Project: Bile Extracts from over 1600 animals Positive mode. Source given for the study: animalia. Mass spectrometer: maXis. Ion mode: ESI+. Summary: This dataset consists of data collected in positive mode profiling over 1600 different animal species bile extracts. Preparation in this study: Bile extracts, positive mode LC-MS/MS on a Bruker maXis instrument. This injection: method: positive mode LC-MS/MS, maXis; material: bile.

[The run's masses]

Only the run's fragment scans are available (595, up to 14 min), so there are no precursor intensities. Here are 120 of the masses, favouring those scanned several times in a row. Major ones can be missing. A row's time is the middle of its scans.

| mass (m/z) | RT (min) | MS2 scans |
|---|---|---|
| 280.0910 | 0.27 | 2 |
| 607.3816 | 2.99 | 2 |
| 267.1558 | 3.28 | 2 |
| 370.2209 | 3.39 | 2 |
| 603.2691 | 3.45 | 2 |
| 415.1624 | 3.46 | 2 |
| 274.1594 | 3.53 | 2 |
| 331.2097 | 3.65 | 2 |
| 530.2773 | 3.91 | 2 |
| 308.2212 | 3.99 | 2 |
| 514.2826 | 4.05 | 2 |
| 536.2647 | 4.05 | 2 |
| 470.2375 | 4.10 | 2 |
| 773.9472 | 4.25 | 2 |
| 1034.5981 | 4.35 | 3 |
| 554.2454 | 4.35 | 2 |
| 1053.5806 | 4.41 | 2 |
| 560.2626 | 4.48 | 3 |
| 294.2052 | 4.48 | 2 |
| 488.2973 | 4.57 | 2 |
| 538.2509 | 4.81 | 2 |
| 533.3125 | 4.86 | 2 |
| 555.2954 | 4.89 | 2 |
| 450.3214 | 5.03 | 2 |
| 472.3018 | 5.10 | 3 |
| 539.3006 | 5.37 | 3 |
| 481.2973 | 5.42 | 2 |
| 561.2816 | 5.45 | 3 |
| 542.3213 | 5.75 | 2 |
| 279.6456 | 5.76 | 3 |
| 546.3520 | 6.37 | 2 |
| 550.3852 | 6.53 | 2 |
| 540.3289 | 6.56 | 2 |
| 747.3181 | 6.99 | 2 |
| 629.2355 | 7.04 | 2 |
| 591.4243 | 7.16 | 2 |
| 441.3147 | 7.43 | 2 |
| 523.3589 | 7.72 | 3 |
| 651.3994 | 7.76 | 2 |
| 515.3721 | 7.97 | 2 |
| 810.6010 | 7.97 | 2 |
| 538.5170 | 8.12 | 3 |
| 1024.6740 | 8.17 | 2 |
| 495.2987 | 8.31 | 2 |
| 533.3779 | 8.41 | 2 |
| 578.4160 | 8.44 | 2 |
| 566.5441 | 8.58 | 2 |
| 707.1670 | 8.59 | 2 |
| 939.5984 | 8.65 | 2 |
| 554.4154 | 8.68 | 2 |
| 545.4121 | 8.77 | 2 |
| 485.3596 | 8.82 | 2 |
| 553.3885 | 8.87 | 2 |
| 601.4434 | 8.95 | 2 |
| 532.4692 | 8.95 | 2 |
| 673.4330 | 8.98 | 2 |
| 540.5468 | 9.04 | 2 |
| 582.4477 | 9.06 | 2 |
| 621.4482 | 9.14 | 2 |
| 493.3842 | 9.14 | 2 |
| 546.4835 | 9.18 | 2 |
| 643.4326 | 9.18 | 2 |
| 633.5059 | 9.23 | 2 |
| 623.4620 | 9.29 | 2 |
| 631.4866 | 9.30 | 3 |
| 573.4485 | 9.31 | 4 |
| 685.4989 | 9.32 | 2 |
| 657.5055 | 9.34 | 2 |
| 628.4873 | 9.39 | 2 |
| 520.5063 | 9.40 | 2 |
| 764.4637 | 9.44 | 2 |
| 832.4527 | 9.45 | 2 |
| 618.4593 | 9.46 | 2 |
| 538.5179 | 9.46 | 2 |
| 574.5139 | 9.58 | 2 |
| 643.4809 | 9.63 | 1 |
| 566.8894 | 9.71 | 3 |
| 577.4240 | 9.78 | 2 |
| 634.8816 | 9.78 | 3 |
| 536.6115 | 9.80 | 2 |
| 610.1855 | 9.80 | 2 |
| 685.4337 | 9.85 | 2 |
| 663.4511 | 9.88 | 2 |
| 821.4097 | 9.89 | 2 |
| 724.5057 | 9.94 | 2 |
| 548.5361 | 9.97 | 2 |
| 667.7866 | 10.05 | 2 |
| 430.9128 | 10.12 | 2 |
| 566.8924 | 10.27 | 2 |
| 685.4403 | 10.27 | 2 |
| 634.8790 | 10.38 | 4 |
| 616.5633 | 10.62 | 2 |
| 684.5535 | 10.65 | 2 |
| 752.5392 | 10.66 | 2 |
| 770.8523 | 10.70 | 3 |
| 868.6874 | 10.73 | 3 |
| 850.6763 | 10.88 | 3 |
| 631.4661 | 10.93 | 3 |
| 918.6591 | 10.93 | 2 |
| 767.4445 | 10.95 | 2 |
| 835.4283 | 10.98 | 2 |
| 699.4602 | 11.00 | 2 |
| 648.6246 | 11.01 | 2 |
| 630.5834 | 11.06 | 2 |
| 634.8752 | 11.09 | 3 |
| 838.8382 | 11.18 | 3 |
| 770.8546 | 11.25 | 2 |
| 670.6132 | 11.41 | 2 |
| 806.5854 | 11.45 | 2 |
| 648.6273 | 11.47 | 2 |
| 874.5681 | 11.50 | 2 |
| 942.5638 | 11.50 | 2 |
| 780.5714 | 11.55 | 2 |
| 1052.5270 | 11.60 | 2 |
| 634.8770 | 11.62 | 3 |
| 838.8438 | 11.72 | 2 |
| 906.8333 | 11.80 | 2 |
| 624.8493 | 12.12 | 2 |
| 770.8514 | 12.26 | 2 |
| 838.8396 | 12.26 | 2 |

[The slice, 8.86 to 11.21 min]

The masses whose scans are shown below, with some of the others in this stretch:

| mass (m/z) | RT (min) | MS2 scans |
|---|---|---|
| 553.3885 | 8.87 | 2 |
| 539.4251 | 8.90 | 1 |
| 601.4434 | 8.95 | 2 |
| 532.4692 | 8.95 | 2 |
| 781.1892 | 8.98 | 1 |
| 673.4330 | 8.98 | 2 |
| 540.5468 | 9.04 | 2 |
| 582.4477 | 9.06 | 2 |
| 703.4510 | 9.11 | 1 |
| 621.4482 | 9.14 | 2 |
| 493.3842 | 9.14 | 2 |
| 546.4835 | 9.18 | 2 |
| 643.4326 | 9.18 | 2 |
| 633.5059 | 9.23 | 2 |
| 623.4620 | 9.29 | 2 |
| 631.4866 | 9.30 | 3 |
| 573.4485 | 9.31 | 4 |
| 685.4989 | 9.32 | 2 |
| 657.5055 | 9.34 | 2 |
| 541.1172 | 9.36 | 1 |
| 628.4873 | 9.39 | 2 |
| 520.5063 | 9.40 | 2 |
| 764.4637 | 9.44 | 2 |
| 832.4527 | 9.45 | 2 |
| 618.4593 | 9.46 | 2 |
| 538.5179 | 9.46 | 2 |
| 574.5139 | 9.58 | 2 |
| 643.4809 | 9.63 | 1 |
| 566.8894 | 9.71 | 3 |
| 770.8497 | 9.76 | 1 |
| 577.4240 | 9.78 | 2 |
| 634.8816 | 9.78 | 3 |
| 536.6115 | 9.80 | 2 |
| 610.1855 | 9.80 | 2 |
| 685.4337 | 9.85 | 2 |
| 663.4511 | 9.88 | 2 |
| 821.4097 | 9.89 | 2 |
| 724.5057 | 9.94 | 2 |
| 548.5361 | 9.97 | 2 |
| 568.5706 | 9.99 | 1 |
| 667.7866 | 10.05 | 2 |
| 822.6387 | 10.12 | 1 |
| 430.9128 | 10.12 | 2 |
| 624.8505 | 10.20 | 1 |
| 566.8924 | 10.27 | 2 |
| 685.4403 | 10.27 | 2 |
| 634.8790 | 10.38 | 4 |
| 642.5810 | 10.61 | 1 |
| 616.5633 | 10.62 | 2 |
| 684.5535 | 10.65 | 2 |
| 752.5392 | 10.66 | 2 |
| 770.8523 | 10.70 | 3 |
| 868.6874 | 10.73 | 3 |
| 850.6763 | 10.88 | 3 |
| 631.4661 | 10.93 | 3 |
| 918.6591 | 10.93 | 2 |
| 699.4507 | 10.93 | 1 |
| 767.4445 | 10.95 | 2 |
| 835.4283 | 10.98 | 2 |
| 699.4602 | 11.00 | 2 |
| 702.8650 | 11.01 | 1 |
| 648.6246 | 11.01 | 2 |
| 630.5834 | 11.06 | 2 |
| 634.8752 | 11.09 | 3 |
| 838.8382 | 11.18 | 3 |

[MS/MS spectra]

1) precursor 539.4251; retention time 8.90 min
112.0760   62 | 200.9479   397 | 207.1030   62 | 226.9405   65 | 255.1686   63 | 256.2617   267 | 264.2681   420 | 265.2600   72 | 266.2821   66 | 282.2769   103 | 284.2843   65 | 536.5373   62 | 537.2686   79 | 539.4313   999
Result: Low-mass fragments fit 112.0760 C6H10NO+.

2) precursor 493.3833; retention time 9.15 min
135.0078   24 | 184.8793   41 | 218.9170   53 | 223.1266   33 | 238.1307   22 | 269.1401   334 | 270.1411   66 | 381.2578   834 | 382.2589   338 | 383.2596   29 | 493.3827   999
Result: Candidate ion formulas, none certain: C25H53N2O7+ 0.13.

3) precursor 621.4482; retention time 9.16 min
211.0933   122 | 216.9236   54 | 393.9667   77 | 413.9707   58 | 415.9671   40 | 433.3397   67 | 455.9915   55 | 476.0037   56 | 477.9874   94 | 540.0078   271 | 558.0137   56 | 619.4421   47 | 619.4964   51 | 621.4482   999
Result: Best ion formula, uncertain: C38H62NaO5+. This ion alone may not settle the call.

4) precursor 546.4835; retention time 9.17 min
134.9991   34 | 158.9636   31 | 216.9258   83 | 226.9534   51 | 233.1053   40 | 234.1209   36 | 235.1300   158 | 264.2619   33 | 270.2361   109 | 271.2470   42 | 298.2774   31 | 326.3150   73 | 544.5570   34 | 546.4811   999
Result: Best ion formula, uncertain: C35H64NO3+. This scan alone may not settle the call.

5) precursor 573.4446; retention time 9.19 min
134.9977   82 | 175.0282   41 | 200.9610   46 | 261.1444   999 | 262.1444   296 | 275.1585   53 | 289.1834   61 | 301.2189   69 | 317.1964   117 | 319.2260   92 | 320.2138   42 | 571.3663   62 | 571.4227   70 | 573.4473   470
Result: Best ion formula, uncertain: C34H62NaO5+. This scan alone may not settle the call.
Assigned peaks:
- 261.1444 C14H22NaO3+
- 275.1585 C15H24NaO3+
- 319.2260 C20H31O3+
- 573.4473 precursor

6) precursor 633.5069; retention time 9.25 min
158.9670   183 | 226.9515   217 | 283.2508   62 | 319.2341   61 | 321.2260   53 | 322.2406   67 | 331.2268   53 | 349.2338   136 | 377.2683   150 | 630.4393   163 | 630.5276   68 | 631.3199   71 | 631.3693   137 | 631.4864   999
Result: Best ion formula, uncertain: C39H69O6+.

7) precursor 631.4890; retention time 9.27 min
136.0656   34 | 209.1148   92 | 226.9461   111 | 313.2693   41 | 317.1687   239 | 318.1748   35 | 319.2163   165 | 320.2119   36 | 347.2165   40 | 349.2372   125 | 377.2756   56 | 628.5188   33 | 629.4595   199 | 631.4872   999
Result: Best ion formula, uncertain: C37H68NaO6+.

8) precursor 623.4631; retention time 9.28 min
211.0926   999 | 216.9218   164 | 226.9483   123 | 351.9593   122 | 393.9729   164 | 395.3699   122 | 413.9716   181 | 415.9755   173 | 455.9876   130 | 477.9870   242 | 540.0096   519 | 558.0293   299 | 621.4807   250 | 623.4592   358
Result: Best ion formula, uncertain: C38H64NaO5+. This ion alone may not settle the call.

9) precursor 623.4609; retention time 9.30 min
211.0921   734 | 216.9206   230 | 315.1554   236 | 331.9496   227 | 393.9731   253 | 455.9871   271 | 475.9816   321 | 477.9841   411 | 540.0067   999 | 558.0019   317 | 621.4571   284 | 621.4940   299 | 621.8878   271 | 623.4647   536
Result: Best ion formula, uncertain: C38H64NaO5+. This ion alone may not settle the call.

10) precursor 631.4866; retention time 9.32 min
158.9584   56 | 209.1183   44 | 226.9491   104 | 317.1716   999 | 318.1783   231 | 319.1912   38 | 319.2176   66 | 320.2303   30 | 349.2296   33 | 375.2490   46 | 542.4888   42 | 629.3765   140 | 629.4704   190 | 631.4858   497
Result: Best ion formula, uncertain: C37H68NaO6+.
Assigned peaks:
- 318.1783 C17H27NaO4+•
- 375.2490 C21H36NaO4+
- 631.4858 precursor

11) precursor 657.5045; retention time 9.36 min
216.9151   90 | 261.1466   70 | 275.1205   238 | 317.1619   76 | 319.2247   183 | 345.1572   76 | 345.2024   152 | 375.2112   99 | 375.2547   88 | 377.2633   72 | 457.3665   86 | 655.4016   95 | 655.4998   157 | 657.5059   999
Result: Best ion formula, uncertain: C39H70NaO6+. This scan alone may not settle the call.

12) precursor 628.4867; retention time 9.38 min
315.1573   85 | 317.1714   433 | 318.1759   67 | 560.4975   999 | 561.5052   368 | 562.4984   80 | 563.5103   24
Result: Best ion formula, uncertain: C37H67NNaO5+. This ion alone may not settle the call.
Assigned peaks:
- 561.5052 C36H67NO3+•

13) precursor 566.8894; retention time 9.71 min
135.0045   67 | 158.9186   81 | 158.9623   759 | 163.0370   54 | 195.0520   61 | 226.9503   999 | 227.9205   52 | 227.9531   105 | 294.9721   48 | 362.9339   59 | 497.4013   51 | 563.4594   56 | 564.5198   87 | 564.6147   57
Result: Reads as salt cluster ion.

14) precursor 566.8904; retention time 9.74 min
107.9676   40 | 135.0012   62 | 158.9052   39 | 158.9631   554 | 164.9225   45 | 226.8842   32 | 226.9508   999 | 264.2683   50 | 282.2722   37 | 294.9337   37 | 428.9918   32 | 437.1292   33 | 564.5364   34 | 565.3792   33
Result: Reads as salt cluster ion.

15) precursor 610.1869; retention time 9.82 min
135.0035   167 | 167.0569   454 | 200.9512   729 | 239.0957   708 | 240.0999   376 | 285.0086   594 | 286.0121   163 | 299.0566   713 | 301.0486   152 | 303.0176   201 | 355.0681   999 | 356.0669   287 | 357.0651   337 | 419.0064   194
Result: Reads as siloxane background ion. This scan alone may not settle the call.

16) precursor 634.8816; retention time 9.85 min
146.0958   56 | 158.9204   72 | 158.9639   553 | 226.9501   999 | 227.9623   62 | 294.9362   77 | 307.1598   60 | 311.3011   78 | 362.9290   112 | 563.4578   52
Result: Reads as inorganic or metal-containing ion.

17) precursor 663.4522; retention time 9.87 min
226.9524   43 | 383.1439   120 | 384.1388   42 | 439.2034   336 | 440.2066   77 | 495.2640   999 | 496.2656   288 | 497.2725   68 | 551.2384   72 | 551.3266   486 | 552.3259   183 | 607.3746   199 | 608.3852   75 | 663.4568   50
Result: [M+H]+ of C42H63O4P, probably Tris(2,4-di-tert-butylphenyl)phosphate, CC(C)(C)c1ccc(OP(=O)(Oc2ccc(C(C)(C)C)cc2C(C)(C)C)Oc2ccc(C(C)(C)C)cc2C(C)(C)C)c(C(C)(C)C)c1.
Assigned peaks:
- 439.2034 C26H32O4P+
- 495.2640 C30H40O4P+
- 551.3266 C34H48O4P+
- 663.4568 precursor
Ranked candidates for C42H63O4P [M+H]+:
- Tris(2,4-di-tert-butylphenyl)phosphate, CC(C)(C)c1ccc(OP(=O)(Oc2ccc(C(C)(C)C)cc2C(C)(C)C)Oc2ccc(C(C)(C)C)cc2C(C)(C)C)c(C(C)(C)C)c1 (0.82)
- not listed (0.18)

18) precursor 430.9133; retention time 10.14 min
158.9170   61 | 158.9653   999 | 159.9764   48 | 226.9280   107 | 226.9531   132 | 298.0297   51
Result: Reads as salt cluster ion. This scan alone may not settle the call.

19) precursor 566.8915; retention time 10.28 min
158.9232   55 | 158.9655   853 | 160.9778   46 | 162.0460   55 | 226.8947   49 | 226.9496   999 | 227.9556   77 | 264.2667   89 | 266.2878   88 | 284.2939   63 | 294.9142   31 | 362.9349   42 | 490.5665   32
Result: Reads as salt cluster ion.

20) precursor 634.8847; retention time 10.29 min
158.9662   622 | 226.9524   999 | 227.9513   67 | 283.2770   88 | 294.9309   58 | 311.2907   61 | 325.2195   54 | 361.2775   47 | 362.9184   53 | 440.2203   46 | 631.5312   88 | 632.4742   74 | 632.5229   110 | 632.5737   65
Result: Reads as inorganic or metal-containing ion.

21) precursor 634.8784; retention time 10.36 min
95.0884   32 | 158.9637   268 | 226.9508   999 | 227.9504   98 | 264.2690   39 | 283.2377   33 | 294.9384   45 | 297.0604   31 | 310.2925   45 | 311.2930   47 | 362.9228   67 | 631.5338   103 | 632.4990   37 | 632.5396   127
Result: Reads as salt cluster ion.

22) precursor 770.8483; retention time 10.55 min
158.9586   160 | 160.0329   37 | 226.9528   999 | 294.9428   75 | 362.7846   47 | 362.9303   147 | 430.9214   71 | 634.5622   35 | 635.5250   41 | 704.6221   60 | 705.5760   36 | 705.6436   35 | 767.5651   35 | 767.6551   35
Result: Reads as salt cluster ion.

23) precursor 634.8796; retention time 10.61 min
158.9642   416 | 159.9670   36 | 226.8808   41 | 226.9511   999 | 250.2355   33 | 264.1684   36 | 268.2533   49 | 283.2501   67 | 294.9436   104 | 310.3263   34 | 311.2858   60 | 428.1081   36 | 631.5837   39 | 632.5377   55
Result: Reads as salt cluster ion.

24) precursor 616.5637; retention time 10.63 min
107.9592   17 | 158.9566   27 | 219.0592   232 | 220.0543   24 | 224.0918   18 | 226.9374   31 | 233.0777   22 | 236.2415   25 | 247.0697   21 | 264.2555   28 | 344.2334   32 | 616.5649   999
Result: Best ion formula, uncertain: C40H74NO3+. This scan alone may not settle the call.

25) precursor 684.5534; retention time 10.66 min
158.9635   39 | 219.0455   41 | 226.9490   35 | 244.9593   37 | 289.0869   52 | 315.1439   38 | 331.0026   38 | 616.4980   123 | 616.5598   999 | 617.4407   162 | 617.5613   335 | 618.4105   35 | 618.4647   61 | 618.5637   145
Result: Reads as inorganic or metal-containing ion.

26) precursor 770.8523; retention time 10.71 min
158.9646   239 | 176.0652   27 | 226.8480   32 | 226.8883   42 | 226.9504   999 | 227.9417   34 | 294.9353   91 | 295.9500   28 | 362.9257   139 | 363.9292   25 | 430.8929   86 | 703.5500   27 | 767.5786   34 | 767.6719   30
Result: Reads as salt cluster ion.

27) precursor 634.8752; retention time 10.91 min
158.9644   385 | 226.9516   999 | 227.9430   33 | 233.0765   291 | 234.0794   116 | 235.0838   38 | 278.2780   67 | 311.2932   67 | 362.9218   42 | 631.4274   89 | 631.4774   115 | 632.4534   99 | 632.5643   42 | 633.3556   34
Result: Reads as salt cluster ion. This scan alone may not settle the call.

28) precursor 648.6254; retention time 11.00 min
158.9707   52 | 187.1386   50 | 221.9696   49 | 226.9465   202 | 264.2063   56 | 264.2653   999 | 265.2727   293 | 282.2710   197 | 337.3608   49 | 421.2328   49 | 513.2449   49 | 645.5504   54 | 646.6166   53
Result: Candidate ion formulas, none certain: C42H82NO3+ 0.11.

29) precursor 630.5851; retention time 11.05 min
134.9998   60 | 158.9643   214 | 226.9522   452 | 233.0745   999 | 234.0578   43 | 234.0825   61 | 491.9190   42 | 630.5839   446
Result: Best ion formula, uncertain: C41H76NO3+. This scan alone may not settle the call. Some main peaks are unassigned, so the spectrum may be mixed.

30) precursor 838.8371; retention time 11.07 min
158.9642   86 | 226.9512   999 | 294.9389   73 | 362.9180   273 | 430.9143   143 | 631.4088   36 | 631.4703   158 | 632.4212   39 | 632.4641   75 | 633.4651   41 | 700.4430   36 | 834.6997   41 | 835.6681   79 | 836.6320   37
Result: Reads as salt cluster ion.

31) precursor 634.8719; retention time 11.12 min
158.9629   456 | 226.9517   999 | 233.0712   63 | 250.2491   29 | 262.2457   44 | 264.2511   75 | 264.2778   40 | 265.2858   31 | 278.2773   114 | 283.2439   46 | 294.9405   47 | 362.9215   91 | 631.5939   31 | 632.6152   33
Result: Reads as salt cluster ion.

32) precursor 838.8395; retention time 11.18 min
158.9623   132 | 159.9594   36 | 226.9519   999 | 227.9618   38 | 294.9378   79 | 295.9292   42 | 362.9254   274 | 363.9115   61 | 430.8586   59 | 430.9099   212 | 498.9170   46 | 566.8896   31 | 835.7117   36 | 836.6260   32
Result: Reads as salt cluster ion.

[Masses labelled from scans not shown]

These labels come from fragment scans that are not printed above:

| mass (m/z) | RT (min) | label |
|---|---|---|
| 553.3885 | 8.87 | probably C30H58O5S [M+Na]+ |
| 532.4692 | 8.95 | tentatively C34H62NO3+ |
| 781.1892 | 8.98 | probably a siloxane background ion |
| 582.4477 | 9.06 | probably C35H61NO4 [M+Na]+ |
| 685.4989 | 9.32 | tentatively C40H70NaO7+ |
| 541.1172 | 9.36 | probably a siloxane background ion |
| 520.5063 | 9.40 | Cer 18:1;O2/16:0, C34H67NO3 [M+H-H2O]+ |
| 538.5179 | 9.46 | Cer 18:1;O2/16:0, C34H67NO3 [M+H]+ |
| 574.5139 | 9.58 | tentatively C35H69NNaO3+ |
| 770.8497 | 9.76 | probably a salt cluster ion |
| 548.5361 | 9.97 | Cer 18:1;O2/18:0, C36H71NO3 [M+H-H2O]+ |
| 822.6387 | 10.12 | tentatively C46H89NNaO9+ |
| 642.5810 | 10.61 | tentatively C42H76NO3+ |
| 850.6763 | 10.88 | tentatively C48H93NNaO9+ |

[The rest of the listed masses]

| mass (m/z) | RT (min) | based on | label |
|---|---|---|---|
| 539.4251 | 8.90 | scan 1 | unlabelled |
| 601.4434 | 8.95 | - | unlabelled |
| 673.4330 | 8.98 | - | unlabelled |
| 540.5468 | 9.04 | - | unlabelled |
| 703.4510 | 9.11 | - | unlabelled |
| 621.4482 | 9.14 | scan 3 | tentatively C38H62NaO5+ |
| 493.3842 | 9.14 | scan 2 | unlabelled |
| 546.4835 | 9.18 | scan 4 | tentatively C35H64NO3+ |
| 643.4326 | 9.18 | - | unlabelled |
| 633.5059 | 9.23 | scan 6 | tentatively C39H69O6+ |
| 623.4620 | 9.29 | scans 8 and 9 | tentatively C38H64NaO5+ |
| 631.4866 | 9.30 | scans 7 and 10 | tentatively C37H68NaO6+ |
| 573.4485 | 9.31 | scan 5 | tentatively C34H62NaO5+ |
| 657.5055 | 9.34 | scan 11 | tentatively C39H70NaO6+ |
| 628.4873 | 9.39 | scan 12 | tentatively C37H67NNaO5+ |
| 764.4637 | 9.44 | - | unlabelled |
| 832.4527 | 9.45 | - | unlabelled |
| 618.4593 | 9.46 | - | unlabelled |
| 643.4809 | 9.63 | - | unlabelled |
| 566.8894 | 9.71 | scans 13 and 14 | probably a salt cluster ion |
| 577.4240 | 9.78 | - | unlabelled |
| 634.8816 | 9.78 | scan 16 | probably an inorganic or metal-containing ion |
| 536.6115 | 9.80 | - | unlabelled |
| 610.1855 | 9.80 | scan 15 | probably a siloxane background ion |
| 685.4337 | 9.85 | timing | probably [M+Na]+ of the molecule that gives 663.4511 (likely Tris(2,4-di-tert-butylphenyl)phosphate), usually a lab contaminant |
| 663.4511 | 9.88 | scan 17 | likely Tris(2,4-di-tert-butylphenyl)phosphate, C42H63O4P [M+H]+, usually a lab contaminant |
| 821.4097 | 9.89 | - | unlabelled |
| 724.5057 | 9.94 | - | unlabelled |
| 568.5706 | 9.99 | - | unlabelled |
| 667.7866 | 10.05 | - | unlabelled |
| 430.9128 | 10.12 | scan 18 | probably a salt cluster ion |
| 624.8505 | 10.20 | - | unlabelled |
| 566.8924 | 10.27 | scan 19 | probably a salt cluster ion |
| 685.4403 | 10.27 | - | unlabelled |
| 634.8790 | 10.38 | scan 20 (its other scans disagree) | probably an inorganic or metal-containing ion |
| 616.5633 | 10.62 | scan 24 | tentatively C40H74NO3+ |
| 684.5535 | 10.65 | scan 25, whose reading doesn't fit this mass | unlabelled |
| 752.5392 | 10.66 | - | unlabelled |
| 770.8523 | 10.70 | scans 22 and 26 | probably a salt cluster ion |
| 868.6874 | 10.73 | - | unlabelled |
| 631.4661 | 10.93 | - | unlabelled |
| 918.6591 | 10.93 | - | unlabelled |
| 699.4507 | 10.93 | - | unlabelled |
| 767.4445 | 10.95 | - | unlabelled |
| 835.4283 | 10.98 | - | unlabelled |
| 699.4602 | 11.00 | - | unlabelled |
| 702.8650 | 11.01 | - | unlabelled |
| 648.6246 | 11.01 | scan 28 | unlabelled |
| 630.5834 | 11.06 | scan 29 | tentatively C41H76NO3+ (the spectrum may be mixed) |
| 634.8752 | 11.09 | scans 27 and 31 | probably a salt cluster ion |
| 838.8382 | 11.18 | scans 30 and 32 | probably a salt cluster ion |

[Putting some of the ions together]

- At 9.88 min, 2 masses probably come from one molecule, likely Tris(2,4-di-tert-butylphenyl)phosphate (C42H63O4P), usually a lab contaminant: 663.4511 [M+H]+ and 685.4337 [M+Na]+.